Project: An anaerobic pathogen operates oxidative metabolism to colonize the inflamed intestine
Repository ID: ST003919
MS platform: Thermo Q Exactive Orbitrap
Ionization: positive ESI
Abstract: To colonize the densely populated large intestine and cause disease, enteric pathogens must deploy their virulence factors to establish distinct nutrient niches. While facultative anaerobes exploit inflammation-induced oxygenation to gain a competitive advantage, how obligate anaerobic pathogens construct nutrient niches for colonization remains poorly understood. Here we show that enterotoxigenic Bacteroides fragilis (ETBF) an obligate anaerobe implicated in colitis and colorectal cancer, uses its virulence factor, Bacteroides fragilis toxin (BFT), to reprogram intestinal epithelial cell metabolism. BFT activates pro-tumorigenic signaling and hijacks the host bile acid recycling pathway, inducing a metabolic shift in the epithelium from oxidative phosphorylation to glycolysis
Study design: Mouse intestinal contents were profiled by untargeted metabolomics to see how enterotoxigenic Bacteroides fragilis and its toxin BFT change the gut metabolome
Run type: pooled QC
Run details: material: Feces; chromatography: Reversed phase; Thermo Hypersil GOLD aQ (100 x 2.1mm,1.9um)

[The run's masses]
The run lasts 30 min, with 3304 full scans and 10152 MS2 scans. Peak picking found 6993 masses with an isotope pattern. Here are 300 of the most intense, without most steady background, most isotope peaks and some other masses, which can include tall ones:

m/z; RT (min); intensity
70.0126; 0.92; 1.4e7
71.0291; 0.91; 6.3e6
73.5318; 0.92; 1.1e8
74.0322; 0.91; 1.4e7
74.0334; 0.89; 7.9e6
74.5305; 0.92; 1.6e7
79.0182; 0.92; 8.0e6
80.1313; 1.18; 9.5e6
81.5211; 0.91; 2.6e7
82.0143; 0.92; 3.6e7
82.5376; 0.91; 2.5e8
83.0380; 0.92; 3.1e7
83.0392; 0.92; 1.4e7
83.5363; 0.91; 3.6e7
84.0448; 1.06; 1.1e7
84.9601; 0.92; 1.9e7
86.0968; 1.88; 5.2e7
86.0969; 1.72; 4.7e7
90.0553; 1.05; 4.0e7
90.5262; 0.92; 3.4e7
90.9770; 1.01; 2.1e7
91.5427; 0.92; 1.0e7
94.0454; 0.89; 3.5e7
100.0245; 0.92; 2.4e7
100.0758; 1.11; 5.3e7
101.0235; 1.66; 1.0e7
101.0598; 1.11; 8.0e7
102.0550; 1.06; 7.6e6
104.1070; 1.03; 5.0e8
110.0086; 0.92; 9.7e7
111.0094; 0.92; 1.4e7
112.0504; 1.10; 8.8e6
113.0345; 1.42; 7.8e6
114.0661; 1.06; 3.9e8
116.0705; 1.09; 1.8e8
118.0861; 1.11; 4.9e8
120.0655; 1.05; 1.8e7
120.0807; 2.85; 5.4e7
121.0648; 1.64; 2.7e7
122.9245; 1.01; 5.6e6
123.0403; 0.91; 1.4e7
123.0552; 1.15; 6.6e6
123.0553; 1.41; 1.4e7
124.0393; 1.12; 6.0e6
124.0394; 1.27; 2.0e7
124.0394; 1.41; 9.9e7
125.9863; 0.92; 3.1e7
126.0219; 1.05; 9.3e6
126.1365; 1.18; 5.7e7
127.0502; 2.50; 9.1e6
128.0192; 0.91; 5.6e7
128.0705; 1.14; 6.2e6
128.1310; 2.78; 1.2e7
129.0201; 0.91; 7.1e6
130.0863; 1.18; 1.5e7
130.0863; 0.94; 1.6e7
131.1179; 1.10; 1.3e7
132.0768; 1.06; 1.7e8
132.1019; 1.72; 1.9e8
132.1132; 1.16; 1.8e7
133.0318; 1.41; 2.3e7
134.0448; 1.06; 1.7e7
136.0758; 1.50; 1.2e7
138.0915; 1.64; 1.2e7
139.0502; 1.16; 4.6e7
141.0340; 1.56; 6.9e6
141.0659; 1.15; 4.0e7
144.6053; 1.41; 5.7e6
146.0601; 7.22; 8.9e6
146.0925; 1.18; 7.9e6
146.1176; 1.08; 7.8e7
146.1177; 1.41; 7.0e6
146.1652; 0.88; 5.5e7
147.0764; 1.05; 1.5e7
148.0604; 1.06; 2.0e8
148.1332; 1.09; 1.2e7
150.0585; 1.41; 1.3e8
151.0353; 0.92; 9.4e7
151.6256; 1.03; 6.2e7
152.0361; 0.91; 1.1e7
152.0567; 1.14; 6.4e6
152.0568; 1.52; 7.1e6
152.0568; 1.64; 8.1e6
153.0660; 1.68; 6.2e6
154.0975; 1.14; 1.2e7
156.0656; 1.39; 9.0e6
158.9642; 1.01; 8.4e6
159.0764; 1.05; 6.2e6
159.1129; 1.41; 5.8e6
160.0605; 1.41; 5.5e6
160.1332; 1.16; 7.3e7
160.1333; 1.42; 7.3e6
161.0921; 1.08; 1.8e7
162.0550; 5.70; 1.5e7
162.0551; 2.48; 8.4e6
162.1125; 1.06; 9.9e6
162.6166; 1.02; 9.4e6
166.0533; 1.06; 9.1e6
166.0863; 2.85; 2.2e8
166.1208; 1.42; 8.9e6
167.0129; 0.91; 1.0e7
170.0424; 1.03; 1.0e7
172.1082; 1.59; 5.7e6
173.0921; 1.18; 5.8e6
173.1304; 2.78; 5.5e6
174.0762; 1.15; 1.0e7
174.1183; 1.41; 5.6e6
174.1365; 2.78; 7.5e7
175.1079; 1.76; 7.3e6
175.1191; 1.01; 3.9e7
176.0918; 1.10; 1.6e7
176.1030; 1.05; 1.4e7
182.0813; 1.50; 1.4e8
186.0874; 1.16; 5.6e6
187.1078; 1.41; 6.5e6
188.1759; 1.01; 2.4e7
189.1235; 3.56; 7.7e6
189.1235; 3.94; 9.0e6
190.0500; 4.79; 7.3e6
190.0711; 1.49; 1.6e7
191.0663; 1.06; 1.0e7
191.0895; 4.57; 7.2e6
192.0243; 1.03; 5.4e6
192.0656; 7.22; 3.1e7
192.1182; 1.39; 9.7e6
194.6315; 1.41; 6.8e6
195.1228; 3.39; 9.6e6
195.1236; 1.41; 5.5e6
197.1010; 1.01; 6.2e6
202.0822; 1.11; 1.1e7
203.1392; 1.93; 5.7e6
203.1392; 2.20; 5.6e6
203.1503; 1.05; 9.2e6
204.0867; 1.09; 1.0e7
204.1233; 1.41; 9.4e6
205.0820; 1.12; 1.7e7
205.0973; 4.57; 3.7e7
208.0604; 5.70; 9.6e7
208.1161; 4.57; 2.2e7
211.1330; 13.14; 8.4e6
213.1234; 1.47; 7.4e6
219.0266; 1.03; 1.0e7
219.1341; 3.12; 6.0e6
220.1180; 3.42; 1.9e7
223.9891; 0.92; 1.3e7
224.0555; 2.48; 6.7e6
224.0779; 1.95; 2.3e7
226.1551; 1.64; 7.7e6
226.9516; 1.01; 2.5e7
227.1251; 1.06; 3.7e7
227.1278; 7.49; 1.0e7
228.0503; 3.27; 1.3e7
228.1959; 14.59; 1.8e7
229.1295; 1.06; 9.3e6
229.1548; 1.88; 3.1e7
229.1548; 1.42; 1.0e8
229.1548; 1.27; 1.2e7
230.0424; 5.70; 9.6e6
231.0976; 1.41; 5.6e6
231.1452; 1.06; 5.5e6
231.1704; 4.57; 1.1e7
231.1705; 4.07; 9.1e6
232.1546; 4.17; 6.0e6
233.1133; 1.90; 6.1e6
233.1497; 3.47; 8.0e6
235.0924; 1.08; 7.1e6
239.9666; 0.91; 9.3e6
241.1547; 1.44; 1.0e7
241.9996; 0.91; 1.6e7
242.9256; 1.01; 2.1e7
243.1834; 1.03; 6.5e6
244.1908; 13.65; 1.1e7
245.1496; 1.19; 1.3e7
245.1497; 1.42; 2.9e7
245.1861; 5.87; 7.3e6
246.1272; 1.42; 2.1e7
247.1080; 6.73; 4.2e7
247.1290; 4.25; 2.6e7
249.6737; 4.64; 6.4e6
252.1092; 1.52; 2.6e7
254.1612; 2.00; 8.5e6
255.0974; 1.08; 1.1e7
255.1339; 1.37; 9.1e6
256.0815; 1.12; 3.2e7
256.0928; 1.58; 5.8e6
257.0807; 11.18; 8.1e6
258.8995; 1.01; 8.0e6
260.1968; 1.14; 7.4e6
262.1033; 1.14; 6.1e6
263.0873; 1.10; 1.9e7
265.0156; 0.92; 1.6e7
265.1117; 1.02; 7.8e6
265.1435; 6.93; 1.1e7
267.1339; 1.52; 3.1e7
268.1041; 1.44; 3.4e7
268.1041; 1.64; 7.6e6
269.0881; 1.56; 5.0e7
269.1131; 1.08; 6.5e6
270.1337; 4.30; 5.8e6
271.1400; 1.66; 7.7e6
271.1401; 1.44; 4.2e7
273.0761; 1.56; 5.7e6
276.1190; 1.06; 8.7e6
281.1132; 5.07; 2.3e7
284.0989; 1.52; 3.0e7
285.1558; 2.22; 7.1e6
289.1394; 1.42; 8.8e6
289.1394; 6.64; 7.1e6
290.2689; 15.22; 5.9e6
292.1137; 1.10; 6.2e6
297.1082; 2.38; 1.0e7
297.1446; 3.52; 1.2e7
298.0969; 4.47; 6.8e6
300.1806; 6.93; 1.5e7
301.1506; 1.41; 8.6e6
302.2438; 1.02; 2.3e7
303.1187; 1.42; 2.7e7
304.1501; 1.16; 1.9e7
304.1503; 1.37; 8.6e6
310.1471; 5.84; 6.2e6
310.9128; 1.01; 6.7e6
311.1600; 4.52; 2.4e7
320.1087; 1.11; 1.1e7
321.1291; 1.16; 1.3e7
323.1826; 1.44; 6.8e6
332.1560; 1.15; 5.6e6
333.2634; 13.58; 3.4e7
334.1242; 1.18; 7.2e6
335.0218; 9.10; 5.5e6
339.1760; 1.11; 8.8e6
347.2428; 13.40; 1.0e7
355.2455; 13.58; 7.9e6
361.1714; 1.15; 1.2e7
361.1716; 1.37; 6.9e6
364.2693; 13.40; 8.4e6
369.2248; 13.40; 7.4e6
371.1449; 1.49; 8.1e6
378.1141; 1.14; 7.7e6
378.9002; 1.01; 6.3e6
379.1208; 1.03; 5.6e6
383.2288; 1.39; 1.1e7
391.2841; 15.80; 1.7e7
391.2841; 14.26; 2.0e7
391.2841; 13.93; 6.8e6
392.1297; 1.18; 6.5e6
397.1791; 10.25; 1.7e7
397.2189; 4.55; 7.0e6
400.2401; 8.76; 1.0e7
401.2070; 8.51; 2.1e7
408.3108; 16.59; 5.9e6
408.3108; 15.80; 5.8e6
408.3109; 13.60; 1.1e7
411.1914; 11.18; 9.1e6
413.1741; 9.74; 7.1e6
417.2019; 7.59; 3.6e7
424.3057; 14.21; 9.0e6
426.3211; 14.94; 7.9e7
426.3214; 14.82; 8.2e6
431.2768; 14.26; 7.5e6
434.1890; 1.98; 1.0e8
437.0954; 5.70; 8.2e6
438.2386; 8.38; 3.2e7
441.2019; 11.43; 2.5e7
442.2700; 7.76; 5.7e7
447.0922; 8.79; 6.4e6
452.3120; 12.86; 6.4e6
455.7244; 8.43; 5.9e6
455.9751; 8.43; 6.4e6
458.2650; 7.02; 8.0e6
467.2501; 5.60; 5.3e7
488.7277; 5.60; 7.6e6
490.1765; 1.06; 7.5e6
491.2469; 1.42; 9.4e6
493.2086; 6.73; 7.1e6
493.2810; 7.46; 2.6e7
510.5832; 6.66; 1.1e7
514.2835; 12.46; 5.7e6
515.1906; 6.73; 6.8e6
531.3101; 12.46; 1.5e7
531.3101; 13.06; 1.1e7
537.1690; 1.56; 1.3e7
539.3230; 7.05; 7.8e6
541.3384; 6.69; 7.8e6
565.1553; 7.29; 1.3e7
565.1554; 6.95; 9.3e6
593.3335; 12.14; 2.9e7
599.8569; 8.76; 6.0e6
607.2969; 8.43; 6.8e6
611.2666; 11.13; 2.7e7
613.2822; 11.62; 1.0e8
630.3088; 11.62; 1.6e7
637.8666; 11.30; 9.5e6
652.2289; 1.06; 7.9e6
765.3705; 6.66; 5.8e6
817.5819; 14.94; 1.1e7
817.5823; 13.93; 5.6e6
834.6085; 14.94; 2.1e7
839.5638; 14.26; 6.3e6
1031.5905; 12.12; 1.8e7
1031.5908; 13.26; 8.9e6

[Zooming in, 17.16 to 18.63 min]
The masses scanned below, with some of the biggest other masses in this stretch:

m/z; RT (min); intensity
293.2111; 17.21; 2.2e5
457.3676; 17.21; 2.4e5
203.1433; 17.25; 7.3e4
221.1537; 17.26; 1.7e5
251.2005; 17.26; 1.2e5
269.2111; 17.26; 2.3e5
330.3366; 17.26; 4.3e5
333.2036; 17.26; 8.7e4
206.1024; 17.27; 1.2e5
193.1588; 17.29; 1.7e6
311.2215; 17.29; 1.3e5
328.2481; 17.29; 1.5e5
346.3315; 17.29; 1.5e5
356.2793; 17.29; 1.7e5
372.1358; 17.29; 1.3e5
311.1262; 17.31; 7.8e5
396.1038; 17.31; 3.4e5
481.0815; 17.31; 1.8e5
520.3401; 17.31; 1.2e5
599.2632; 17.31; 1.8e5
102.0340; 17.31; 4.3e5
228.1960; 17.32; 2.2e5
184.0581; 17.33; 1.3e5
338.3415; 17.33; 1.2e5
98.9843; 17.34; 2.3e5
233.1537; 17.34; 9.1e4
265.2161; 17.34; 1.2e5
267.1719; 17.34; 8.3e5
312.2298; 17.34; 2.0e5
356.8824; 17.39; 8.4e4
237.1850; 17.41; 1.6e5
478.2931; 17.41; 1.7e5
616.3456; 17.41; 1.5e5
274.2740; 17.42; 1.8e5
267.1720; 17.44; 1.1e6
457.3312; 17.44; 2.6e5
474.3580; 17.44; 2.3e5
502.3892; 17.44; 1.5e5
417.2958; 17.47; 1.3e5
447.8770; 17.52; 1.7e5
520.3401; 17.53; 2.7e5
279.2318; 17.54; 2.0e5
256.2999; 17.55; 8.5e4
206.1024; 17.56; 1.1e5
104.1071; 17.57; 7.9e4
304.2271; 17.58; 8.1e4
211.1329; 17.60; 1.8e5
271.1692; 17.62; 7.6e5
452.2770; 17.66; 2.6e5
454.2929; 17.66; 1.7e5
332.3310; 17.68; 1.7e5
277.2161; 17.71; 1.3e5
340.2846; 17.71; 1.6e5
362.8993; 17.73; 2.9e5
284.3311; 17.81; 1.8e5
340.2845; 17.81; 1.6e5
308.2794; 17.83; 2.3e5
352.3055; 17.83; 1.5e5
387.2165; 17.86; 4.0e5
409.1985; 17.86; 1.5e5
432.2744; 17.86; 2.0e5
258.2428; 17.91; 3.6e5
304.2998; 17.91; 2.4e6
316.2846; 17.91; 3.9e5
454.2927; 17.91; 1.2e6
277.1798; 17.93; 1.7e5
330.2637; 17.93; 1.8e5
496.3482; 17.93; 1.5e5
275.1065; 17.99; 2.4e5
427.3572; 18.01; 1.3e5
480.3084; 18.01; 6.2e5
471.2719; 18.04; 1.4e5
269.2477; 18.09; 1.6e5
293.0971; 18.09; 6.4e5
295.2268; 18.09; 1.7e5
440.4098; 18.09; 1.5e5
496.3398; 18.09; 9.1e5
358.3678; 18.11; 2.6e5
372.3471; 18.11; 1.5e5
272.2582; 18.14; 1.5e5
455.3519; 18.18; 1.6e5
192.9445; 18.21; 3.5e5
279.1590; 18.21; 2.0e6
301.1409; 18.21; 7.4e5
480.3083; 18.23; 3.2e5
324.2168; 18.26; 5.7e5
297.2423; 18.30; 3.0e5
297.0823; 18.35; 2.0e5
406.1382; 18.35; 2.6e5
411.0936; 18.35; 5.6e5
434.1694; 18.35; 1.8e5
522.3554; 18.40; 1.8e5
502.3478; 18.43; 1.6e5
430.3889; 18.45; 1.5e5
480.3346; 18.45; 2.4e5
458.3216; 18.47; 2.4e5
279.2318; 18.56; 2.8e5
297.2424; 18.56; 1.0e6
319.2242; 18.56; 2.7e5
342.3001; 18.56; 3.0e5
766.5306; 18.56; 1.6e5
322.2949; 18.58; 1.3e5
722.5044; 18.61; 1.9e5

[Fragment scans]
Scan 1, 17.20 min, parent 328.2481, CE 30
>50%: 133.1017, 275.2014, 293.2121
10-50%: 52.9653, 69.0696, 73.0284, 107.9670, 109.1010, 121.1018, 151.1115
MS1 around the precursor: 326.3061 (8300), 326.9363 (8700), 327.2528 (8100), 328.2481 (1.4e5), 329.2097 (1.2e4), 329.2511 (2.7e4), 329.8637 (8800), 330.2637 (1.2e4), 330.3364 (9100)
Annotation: The ion is C18H34NO4+.
Annotated peaks: 293.2121 C18H29O3+; 275.2014 C18H27O2+; 151.1115 C10H15O+; 133.1017 C10H13+; 121.1018 C9H13+; 109.1010 C8H13+; 73.0284 C3H5O2+; 69.0696 C5H9+

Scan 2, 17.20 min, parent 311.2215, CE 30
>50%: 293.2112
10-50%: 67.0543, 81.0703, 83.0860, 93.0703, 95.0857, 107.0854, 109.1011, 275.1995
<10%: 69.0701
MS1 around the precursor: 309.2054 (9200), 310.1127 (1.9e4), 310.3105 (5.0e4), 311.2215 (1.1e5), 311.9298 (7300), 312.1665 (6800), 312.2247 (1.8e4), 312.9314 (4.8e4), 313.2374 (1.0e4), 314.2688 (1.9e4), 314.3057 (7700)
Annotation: Appears at about the same time as scan 1, and together they fit one molecule, C18H30O4, as [M+NH4]+ there and [M+H]+ here. So this ion is probably C18H31O4+.
Annotated peaks: 293.2112 C18H29O3+; 109.1011 C8H13+; 107.0854 C8H11+; 95.0857 C7H11+; 93.0703 C7H9+; 83.0860 C6H11+; 81.0703 C6H9+; 69.0701 C5H9+; 67.0543 C5H7+

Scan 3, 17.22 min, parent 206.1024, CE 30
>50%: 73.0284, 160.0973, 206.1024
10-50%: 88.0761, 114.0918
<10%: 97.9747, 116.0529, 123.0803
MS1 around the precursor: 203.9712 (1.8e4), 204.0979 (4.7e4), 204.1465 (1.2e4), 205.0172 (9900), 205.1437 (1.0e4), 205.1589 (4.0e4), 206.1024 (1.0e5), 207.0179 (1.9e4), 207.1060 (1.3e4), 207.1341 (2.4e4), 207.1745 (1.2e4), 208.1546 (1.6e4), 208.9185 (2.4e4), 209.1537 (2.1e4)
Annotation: Ion C8H16NO5+, likely [M+H]+ of C8H15NO5; structure open. Likely class: Carboxylic acids and derivatives.
Annotated peaks: 206.1024 C8H16NO5+ (precursor); 160.0973 C7H14NO3+; 114.0918 C6H12NO+; 88.0761 C4H10NO+; 73.0284 C3H5O2+
Ranked candidates for C8H15NO5 [M+H]+: O=COCCN(CCO)CCOC=O (in silico): 0.12; other: 0.88

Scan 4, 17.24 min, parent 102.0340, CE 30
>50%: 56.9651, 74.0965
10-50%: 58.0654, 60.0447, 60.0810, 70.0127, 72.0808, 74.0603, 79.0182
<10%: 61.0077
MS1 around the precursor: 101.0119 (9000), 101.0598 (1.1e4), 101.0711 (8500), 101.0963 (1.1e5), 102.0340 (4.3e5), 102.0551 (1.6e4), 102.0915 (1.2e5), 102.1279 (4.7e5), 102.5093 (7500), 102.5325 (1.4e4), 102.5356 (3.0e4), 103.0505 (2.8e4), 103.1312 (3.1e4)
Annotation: No annotation. The spectrum may be mixed.

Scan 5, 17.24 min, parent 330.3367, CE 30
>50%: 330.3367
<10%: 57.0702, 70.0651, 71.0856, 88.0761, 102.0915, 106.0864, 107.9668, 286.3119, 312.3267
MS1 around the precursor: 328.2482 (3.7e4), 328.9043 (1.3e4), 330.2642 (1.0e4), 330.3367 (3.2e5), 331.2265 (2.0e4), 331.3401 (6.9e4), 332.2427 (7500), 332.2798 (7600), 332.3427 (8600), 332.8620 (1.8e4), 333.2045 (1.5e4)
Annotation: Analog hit: Lauryldiethanolamine | CCCCCCCCCCCCN(CCO)CCO | [M+H]+ | delta +56.0626 | +C4H8. (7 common, 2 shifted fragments) Ion C20H44NO2+, neutral C20H43NO2. Probably C4H8 more (longer chain); the site is not known. The formula is firmer than the structure.
Annotated peaks: 330.3367 C20H44NO2+ (precursor); 312.3267 C20H42NO+; 106.0864 C4H12NO2+; 102.0915 C5H12NO+; 88.0761 C4H10NO+; 71.0856 C5H11+; 70.0651 C4H8N+; 57.0702 C4H9+

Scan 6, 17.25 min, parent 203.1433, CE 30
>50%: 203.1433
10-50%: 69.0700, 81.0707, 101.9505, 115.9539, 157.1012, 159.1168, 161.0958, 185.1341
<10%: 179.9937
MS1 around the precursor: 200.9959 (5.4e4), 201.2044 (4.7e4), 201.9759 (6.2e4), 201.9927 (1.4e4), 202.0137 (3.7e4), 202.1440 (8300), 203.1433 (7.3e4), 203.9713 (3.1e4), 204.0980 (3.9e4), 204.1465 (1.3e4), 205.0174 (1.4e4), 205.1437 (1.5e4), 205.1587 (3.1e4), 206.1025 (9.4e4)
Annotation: The ion is C14H19O+. A better scan would help confirm this.

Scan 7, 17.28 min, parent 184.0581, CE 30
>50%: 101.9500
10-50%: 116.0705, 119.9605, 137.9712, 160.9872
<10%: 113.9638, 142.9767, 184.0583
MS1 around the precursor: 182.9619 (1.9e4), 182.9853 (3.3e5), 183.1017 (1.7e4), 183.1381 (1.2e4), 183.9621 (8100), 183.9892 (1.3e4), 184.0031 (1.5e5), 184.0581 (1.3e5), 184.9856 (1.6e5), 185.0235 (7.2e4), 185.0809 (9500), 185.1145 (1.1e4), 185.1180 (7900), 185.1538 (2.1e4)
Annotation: Likely inorganic or metal-containing ion. The spectrum may be mixed.

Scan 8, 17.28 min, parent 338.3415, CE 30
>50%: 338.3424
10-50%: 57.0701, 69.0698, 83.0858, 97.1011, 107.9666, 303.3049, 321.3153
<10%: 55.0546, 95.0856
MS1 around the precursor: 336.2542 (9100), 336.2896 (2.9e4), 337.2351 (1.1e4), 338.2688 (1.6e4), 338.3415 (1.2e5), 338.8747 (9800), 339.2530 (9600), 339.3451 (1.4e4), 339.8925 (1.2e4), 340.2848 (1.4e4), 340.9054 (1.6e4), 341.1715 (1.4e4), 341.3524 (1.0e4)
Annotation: The ion is C22H44NO+.
Annotated peaks: 338.3424 C22H44NO+ (precursor); 321.3153 C22H41O+; 303.3049 C22H39+; 97.1011 C7H13+; 95.0856 C7H11+; 83.0858 C6H11+; 69.0698 C5H9+; 57.0701 C4H9+; 55.0546 C4H7+

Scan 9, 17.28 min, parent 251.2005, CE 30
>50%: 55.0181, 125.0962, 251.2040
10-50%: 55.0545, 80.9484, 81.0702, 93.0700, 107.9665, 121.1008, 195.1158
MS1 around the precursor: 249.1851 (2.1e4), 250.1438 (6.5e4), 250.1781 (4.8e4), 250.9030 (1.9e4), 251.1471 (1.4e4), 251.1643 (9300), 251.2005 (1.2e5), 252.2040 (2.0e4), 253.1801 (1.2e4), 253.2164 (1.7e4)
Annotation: Small ions: 125.0962 C8H13O+, 121.1008 C9H13+, 93.0700 C7H9+, 81.0702 C6H9+, 55.0545 C4H7+, 55.0181 C3H3O+.

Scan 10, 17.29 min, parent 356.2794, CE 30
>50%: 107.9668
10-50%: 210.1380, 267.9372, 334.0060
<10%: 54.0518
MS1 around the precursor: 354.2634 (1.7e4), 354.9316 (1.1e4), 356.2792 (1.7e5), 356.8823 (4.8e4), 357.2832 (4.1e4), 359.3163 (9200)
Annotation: Tentative composition C20H38NO4+. Much of the strong signal is not assigned to this ion.

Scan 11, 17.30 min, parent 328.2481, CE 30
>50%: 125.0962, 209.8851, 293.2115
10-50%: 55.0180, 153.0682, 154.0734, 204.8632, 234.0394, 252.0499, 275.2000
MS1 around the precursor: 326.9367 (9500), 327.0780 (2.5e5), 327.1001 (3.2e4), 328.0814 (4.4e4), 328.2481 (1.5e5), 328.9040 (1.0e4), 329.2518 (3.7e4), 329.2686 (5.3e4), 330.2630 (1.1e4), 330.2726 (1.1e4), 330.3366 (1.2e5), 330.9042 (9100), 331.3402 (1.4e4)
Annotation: Ion C18H34NO4+, likely [M+NH4]+ of C18H30O4; structure open.
Annotated peaks: 293.2115 C18H29O3+; 275.2000 C18H27O2+; 125.0962 C8H13O+; 55.0180 C3H3O+

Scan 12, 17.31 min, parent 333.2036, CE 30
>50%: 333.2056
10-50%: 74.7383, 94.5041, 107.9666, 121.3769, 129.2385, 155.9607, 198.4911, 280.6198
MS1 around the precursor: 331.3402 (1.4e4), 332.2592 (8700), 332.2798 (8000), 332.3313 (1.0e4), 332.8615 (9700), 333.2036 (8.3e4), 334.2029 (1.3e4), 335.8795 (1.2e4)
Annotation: Appears at about the same time as scan 11, and the two masses fit one molecule, C18H30O4, as [M+NH4]+ there and [M+Na]+ here. The ion is then C18H30NaO4+.

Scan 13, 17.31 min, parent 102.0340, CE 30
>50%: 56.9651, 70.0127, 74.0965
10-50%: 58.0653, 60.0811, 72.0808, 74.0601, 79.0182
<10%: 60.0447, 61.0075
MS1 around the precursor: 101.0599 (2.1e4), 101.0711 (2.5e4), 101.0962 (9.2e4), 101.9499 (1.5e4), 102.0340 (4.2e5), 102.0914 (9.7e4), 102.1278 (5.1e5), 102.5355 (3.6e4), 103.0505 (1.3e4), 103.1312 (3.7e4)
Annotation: Unassigned. The spectrum may be mixed.

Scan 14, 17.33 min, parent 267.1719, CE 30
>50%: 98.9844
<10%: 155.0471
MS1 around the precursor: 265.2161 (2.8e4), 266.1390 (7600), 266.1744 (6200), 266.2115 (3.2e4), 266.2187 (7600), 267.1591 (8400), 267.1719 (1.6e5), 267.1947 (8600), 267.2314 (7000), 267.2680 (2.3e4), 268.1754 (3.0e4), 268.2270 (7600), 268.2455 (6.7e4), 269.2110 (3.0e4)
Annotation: C12H27O4P, seen as [M+H]+; assigned to Tributyl phosphate, CCCCOP(=O)(OCCCC)OCCCC.
Annotated peaks: 155.0471 C4H12O4P+; 98.9844 H4O4P+
Ranked candidates for C12H27O4P [M+H]+: Tributyl phosphate, CCCCOP(=O)(OCCCC)OCCCC: 0.91; other: 0.09

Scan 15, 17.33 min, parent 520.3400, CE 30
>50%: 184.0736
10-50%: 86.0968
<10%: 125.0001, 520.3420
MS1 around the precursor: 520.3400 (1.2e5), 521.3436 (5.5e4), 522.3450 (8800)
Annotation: Likely the lipid LPC 18:2 (C26H50NO7P, [M+H]+).
Annotated peaks: 520.3420 C26H51NO7P+ (precursor); 184.0736 C5H15NO4P+; 125.0001 C2H6O4P+; 86.0968 C5H12N+

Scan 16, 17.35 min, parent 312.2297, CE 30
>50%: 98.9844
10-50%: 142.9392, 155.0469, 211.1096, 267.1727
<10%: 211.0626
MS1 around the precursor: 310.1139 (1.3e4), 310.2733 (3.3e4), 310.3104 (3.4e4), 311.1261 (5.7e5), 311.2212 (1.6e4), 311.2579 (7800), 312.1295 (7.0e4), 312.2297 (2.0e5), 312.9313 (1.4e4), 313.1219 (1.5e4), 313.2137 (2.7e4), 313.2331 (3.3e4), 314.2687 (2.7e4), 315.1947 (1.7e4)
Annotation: Tentatively Lauryldiethanolamine, CCCCCCCCCCCCN(CCO)CCO or a related isomer (C16H35NO2, [M+K]+). Another ion of the same compound would help confirm this.
Annotated peaks: 267.1727 C14H28KO2+; 211.1096 C10H20KO2+; 155.0469 C6H12KO2+; 98.9844 C2H4KO2+

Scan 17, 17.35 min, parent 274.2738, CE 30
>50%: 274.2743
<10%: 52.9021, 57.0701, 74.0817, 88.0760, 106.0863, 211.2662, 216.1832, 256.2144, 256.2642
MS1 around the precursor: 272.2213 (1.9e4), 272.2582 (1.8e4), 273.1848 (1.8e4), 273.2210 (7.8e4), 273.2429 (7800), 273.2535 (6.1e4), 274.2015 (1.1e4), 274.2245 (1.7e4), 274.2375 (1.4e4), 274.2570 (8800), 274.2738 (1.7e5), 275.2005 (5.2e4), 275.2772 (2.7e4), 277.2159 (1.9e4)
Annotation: Tentatively Lauryldiethanolamine, CCCCCCCCCCCCN(CCO)CCO or a related isomer (C16H35NO2, [M+H]+).
Annotated peaks: 274.2743 C16H36NO2+ (precursor); 256.2642 C16H34NO+; 106.0863 C4H12NO2+; 88.0760 C4H10NO+; 57.0701 C4H9+

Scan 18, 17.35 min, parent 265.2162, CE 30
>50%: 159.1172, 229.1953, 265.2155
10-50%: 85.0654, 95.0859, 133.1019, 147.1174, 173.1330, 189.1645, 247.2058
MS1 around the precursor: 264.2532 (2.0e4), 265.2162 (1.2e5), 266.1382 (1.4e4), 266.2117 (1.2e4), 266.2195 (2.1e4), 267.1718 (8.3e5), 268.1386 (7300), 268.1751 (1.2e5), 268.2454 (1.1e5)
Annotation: The ion is C17H29O2+.
Annotated peaks: 265.2155 C17H29O2+ (precursor); 247.2058 C17H27O+; 229.1953 C17H25+; 189.1645 C14H21+; 147.1174 C11H15+; 133.1019 C10H13+; 95.0859 C7H11+; 85.0654 C5H9O+

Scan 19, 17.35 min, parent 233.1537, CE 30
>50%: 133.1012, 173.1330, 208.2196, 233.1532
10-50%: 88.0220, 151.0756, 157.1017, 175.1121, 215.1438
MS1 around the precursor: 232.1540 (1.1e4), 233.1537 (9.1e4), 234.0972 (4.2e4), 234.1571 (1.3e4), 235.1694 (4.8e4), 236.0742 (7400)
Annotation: The ion is C15H21O2+.
Annotated peaks: 233.1532 C15H21O2+ (precursor); 215.1438 C15H19O+; 175.1121 C12H15O+; 173.1330 C13H17+; 157.1017 C12H13+; 151.0756 C9H11O2+; 133.1012 C10H13+
Ranked candidates: 1-(2,4,6-trimethylphenyl)hexane-2,5-dione, CC(=O)CCC(=O)Cc1c(C)cc(C)cc1C as [M+H]+: 0.41; 5-hydroxy-3-methyl-5-(2,4,6-trimethylphenyl)pentanoic acid, Cc1cc(C)c(C(O)CC(C)CC(=O)O)c(C)c1 as [M+H-H2O]+: 0.04; other: 0.55

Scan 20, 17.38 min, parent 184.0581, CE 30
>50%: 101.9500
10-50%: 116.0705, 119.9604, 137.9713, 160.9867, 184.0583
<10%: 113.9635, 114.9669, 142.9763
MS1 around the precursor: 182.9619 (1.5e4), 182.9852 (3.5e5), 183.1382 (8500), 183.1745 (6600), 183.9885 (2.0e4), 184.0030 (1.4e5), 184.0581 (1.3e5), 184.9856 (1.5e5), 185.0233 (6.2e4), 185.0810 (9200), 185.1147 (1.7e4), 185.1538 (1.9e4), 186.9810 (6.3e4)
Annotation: Likely inorganic or metal-containing ion. The spectrum may be mixed.

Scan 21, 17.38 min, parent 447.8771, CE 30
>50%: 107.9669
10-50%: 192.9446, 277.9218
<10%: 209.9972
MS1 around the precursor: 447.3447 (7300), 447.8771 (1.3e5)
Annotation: Probably not a sample metabolite as such: salt cluster ion, N5O15Na6+.

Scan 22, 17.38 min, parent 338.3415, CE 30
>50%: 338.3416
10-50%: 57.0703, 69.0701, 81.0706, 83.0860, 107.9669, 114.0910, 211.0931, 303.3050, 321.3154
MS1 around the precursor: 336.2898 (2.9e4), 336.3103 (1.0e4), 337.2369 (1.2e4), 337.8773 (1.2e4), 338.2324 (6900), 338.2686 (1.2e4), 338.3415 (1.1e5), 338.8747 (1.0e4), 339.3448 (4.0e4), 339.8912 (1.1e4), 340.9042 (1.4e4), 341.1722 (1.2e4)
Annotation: A weak lead: FA 22:1 amide, C22H43NO, [M+H]+.
Annotated peaks: 338.3416 C22H44NO+ (precursor); 321.3154 C22H41O+; 303.3050 C22H39+; 114.0910 C6H12NO+; 83.0860 C6H11+; 81.0706 C6H9+; 69.0701 C5H9+; 57.0703 C4H9+

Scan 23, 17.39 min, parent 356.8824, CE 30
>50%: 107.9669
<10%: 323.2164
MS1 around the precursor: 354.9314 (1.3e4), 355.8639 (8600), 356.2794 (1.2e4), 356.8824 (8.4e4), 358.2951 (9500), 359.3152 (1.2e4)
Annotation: Likely inorganic or metal-containing ion.

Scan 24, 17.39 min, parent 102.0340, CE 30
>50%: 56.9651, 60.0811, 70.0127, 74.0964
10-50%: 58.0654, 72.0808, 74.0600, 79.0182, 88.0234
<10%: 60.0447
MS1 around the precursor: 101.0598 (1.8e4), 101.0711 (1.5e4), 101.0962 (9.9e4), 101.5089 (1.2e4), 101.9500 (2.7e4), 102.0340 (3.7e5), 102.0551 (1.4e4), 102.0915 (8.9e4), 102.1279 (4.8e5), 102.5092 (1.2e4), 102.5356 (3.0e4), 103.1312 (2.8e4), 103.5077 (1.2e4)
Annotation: No confident match or formula. The spectrum may be mixed.

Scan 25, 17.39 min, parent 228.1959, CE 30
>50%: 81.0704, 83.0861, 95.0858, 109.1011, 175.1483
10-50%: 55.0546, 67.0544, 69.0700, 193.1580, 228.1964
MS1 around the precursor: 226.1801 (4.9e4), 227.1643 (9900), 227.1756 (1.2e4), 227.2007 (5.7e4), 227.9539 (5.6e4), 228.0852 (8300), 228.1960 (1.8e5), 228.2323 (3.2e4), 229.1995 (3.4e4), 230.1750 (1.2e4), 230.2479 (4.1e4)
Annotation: The ion is C13H26NO2+.
Annotated peaks: 228.1964 C13H26NO2+ (precursor); 193.1580 C13H21O+; 175.1483 C13H19+; 109.1011 C8H13+; 95.0858 C7H11+; 83.0861 C6H11+; 81.0704 C6H9+; 69.0700 C5H9+; 67.0544 C5H7+; 55.0546 C4H7+

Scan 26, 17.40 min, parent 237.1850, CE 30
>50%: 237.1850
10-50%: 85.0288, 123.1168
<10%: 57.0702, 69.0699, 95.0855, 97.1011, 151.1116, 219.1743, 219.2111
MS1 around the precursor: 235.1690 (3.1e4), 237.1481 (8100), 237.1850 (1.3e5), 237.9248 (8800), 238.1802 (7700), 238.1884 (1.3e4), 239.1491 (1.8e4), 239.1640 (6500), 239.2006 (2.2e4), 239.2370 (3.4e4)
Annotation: The ion is C15H25O2+.
Annotated peaks: 237.1850 C15H25O2+ (precursor); 219.1743 C15H23O+; 151.1116 C10H15O+; 123.1168 C9H15+; 97.1011 C7H13+; 95.0855 C7H11+; 85.0288 C4H5O2+; 69.0699 C5H9+; 57.0702 C4H9+

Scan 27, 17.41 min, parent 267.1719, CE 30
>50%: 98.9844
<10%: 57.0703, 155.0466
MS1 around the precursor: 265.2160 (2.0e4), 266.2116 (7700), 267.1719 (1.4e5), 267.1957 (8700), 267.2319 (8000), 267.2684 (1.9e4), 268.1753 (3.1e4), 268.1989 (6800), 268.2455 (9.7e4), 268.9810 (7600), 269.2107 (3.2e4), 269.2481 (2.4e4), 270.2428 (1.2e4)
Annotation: C12H27O4P, seen as [M+H]+; assigned to Tributyl phosphate, CCCCOP(=O)(OCCCC)OCCCC.
Annotated peaks: 155.0466 C4H12O4P+; 98.9844 H4O4P+; 57.0703 C4H9+ (piece *CCCC)
Ranked candidates for C12H27O4P [M+H]+: Tributyl phosphate, CCCCOP(=O)(OCCCC)OCCCC: 0.91; other: 0.09

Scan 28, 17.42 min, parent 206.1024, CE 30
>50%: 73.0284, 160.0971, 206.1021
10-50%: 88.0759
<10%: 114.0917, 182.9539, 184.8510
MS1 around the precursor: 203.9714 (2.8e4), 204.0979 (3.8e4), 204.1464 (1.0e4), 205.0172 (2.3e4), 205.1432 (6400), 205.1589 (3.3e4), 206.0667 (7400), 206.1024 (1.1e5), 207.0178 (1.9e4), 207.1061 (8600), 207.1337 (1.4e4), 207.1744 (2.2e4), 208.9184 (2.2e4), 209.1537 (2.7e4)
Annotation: Ion C8H16NO5+, likely [M+H]+ of C8H15NO5; structure open.
Annotated peaks: 206.1021 C8H16NO5+ (precursor); 160.0971 C7H14NO3+; 114.0917 C6H12NO+; 88.0759 C4H10NO+; 73.0284 C3H5O2+
Ranked candidates for C8H15NO5 [M+H]+: O=COCCN(CCO)CCOC=O (in silico): 0.12; other: 0.88

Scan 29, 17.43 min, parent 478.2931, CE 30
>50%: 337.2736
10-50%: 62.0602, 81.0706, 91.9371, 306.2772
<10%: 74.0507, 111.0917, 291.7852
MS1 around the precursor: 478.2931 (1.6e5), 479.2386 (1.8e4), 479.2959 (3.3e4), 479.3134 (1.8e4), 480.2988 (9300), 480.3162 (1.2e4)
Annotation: [M+H]+ of LPE 18:2, C23H44NO7P (rule-based lipid annotation).
Annotated peaks: 337.2736 C21H37O3+; 81.0706 C6H9+; 62.0602 C2H8NO+

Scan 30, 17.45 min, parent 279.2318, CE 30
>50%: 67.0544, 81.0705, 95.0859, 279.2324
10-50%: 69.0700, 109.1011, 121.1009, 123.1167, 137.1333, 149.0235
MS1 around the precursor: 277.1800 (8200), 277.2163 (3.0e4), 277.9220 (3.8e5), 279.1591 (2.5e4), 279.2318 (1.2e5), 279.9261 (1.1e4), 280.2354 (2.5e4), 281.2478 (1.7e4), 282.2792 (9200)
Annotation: The ion is C18H31O2+. Likely class: Fatty Acyls.
Annotated peaks: 279.2324 C18H31O2+ (precursor); 137.1333 C10H17+; 123.1167 C9H15+; 121.1009 C9H13+; 109.1011 C8H13+; 95.0859 C7H11+; 81.0705 C6H9+; 69.0700 C5H9+; 67.0544 C5H7+

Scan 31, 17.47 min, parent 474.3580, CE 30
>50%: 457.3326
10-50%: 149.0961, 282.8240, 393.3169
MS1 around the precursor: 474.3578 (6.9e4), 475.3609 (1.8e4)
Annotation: The ion is C29H48NO4+.
Annotated peaks: 457.3326 C29H45O4+; 149.0961 C10H13O+

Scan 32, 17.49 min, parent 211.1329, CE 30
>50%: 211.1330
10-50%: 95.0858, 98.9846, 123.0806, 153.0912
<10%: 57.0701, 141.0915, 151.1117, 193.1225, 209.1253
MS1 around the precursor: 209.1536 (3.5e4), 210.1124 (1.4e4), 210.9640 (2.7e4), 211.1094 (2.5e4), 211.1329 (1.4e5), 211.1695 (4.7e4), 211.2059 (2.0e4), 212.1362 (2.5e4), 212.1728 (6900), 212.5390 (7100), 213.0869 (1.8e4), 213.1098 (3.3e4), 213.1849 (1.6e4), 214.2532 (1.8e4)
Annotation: The ion is C12H19O3+.
Annotated peaks: 211.1330 C12H19O3+ (precursor); 193.1225 C12H17O2+; 153.0912 C9H13O2+; 151.1117 C10H15O+; 141.0915 C8H13O2+; 123.0806 C8H11O+; 95.0858 C7H11+; 57.0701 C4H9+

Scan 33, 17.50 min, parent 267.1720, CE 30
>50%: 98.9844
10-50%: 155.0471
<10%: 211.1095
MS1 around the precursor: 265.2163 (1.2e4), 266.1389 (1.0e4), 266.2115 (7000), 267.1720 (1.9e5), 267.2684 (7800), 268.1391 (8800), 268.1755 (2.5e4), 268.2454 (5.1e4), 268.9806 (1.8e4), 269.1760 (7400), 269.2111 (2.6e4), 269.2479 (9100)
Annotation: C12H27O4P, seen as [M+H]+; assigned to Tributyl phosphate, CCCCOP(=O)(OCCCC)OCCCC.
Annotated peaks: 211.1095 C8H20O4P+ (piece *OP(=O)(OCCCC)OCCCC); 155.0471 C4H12O4P+; 98.9844 H4O4P+
Ranked candidates for C12H27O4P [M+H]+: Tributyl phosphate, CCCCOP(=O)(OCCCC)OCCCC: 0.92; other: 0.08

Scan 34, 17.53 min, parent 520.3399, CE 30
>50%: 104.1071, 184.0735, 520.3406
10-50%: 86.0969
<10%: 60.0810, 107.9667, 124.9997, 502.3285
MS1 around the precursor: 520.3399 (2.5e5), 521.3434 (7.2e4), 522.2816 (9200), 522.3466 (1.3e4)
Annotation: [M+H]+ of LPC 18:2, C26H50NO7P (rule-based lipid annotation).
Annotated peaks: 520.3406 C26H51NO7P+ (precursor); 502.3285 C26H49NO6P+; 184.0735 C5H15NO4P+; 124.9997 C2H6O4P+; 104.1071 C5H14NO+; 86.0969 C5H12N+; 60.0810 C3H10N+

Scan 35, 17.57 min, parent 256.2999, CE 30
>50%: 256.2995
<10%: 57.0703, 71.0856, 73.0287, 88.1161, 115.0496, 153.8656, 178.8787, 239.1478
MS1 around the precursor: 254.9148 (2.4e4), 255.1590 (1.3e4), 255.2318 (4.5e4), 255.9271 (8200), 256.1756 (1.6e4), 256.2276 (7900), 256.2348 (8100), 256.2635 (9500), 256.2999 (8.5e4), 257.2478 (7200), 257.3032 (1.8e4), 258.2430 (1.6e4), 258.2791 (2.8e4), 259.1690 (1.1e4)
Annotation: The ion is C17H38N+.

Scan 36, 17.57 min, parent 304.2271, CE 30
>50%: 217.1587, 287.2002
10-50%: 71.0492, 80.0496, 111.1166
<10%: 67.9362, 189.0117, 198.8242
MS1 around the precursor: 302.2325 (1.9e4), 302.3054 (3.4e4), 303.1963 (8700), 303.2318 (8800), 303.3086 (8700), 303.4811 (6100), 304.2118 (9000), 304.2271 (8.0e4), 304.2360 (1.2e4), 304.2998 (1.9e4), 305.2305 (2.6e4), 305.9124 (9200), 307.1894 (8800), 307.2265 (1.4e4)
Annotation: The ion is C19H30NO2+.
Annotated peaks: 287.2002 C19H27O2+; 217.1587 C15H21O+; 111.1166 C8H15+; 71.0492 C4H7O+

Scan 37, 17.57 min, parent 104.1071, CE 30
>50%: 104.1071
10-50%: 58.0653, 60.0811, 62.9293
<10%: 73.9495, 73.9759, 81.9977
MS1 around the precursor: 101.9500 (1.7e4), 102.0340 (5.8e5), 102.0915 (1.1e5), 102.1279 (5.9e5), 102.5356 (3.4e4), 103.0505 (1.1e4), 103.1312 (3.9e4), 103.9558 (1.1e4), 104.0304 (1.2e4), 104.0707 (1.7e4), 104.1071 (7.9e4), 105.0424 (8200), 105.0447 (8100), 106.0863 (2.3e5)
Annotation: C5H14NO, seen as [M]+; assigned to Choline, C[N+](C)(C)CCO. Likely class: Organonitrogen compounds.
Annotated peaks: 104.1071 C5H14NO+ (precursor); 60.0811 C3H10N+ protonated trimethylamine; 58.0653 C3H8N+ dimethyliminium
Ranked candidates for C5H14NO [M]+: Choline, C[N+](C)(C)CCO: 0.94; other: 0.06

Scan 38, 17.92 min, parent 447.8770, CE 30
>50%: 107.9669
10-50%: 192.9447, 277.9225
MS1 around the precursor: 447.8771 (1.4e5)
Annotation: Probably not a sample metabolite as such: salt cluster ion, N5O15Na6+.

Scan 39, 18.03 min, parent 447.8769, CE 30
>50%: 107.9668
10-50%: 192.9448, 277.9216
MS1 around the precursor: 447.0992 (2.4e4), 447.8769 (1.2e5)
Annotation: Probably not a sample metabolite as such: salt cluster ion, N5O15Na6+.

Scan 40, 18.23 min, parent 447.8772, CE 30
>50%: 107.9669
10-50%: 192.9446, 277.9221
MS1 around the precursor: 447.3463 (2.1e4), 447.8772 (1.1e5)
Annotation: Probably not a sample metabolite as such: salt cluster ion, N5O15Na6+.

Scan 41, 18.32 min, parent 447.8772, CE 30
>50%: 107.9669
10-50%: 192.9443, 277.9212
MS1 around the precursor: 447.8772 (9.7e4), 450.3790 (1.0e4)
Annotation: Probably not a sample metabolite as such: salt cluster ion, N5O15Na6+.

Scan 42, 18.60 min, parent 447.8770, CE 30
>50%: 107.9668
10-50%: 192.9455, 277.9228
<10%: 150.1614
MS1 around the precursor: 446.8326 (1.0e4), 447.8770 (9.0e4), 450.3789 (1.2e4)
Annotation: Probably not a sample metabolite as such: salt cluster ion, N5O15Na6+.

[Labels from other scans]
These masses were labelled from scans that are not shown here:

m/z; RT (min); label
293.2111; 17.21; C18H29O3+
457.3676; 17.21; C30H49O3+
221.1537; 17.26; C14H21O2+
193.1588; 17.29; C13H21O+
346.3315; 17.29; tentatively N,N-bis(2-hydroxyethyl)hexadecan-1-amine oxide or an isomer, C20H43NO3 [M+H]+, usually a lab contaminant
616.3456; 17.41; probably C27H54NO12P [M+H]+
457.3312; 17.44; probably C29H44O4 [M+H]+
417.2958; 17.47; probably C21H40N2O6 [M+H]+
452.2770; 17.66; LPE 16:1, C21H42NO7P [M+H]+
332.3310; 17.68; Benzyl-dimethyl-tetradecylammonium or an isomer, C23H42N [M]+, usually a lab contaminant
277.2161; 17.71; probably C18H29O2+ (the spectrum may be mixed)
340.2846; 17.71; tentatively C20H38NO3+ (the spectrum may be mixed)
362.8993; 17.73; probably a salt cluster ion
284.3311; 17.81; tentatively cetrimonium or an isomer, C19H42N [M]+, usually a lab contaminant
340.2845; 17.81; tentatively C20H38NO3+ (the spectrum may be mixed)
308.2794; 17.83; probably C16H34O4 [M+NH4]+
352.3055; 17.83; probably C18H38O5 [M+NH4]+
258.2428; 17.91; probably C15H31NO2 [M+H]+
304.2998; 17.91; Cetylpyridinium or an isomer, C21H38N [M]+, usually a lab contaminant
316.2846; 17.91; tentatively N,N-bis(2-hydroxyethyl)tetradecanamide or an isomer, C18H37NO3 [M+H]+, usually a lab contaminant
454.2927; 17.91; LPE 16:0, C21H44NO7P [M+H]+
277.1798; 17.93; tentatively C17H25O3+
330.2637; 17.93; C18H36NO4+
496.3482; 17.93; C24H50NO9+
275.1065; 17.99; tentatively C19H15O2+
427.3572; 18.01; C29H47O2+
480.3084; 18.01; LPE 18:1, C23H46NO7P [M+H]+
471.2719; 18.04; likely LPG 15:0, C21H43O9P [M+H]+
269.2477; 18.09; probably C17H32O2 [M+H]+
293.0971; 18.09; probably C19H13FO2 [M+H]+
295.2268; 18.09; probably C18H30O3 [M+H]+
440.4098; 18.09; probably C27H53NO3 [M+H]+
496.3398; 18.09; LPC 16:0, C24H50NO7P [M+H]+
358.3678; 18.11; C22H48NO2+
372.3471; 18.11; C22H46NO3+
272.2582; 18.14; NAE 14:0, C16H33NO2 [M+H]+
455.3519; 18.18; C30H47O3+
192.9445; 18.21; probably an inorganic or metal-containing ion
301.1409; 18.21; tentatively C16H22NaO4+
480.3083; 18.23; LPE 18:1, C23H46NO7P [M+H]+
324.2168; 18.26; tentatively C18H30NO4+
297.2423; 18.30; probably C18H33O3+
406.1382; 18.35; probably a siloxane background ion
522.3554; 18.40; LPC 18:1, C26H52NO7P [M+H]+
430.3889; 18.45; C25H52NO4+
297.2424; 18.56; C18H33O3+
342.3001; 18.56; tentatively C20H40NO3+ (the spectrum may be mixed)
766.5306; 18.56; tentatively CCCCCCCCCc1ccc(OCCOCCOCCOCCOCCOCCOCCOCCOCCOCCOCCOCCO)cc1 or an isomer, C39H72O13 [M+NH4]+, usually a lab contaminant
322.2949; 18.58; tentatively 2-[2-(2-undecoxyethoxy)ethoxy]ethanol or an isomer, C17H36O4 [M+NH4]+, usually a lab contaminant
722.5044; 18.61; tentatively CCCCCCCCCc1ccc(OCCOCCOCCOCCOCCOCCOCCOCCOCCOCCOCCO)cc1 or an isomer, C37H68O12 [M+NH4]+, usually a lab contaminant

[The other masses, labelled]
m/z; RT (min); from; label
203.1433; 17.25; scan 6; probably C14H19O+
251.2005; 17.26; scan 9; unassigned
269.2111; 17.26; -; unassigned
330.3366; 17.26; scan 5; probably C20H43NO2 [M+H]+
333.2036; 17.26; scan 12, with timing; probably [M+Na]+ of the molecule that gives 328.2481 (C18H30O4)
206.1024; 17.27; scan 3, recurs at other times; probably C8H15NO5 [M+H]+ (perhaps background, or a peak's tail)
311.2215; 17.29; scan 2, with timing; probably [M+H]+ of the molecule that gives 328.2481 (C18H30O4)
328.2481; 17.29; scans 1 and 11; probably C18H30O4 [M+NH4]+
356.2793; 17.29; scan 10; tentatively C20H38NO4+ (the spectrum may be mixed)
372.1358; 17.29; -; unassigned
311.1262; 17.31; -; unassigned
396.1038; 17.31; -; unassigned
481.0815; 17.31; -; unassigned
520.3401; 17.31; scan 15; likely LPC 18:2, C26H50NO7P [M+H]+
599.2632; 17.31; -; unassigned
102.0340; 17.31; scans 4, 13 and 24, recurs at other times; unassigned (perhaps background, or a peak's tail)
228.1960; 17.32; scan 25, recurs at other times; C13H26NO2+ (perhaps background, or a peak's tail)
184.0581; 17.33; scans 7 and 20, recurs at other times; probably an inorganic or metal-containing ion (perhaps background, or a peak's tail)
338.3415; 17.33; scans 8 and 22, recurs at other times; tentatively FA 22:1 amide, C22H43NO [M+H]+, usually a lab contaminant (perhaps background, or a peak's tail)
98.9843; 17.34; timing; probably an in-source fragment of the molecule that gives 267.1719 (Tributyl phosphate), usually a lab contaminant
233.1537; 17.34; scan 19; C15H21O2+
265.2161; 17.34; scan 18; C17H29O2+
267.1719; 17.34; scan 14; Tributyl phosphate, C12H27O4P [M+H]+, usually a lab contaminant
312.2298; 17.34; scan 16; tentatively Lauryldiethanolamine or an isomer, C16H35NO2 [M+K]+, usually a lab contaminant
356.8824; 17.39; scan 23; probably an inorganic or metal-containing ion
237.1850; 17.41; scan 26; C15H25O2+
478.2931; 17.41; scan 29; LPE 18:2, C23H44NO7P [M+H]+
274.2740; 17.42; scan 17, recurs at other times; tentatively Lauryldiethanolamine or an isomer, C16H35NO2 [M+H]+, usually a lab contaminant (perhaps background, or a peak's tail)
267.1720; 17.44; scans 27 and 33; Tributyl phosphate, C12H27O4P [M+H]+, usually a lab contaminant
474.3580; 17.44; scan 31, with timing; probably [M+NH4]+ of the molecule that gives 457.3312 (C29H44O4)
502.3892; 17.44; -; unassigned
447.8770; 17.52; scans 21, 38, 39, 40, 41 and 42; probably a salt cluster ion
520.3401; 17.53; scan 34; LPC 18:2, C26H50NO7P [M+H]+
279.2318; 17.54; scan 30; C18H31O2+
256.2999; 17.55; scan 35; probably C17H38N+
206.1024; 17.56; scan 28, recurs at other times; probably C8H15NO5 [M+H]+ (perhaps background, or a peak's tail)
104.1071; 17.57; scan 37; Choline, C5H14NO [M]+
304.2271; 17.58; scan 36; C19H30NO2+
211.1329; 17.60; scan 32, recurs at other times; C12H19O3+ (perhaps background, or a peak's tail)
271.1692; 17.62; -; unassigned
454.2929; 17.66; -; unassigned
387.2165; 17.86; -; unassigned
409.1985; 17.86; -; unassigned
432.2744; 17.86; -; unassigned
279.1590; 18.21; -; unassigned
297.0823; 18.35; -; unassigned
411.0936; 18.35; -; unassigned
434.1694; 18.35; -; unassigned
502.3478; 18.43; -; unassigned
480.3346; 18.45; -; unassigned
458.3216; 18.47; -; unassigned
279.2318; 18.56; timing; probably [M+H-H2O]+ of the molecule that gives 297.2424 (C18H32O3)
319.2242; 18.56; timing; probably [M+Na]+ of the molecule that gives 297.2424 (C18H32O3)

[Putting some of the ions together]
- At 17.29 min, 3 masses probably come from one molecule, C18H30O4: 328.2481 [M+NH4]+, 311.2215 [M+H]+ and 333.2036 [M+Na]+.
- At 17.34 min, 2 masses probably come from one molecule, Tributyl phosphate (C12H27O4P), usually a lab contaminant: 267.1719 [M+H]+ and 98.9843 fragment.
- At 17.44 min, 2 masses probably come from one molecule, C29H44O4: 457.3312 [M+H]+ and 474.3580 [M+NH4]+.
- At 18.56 min, 3 masses probably come from one molecule, C18H32O3: 297.2424 [M+H]+, 319.2242 [M+Na]+ and 279.2318 [M+H-H2O]+.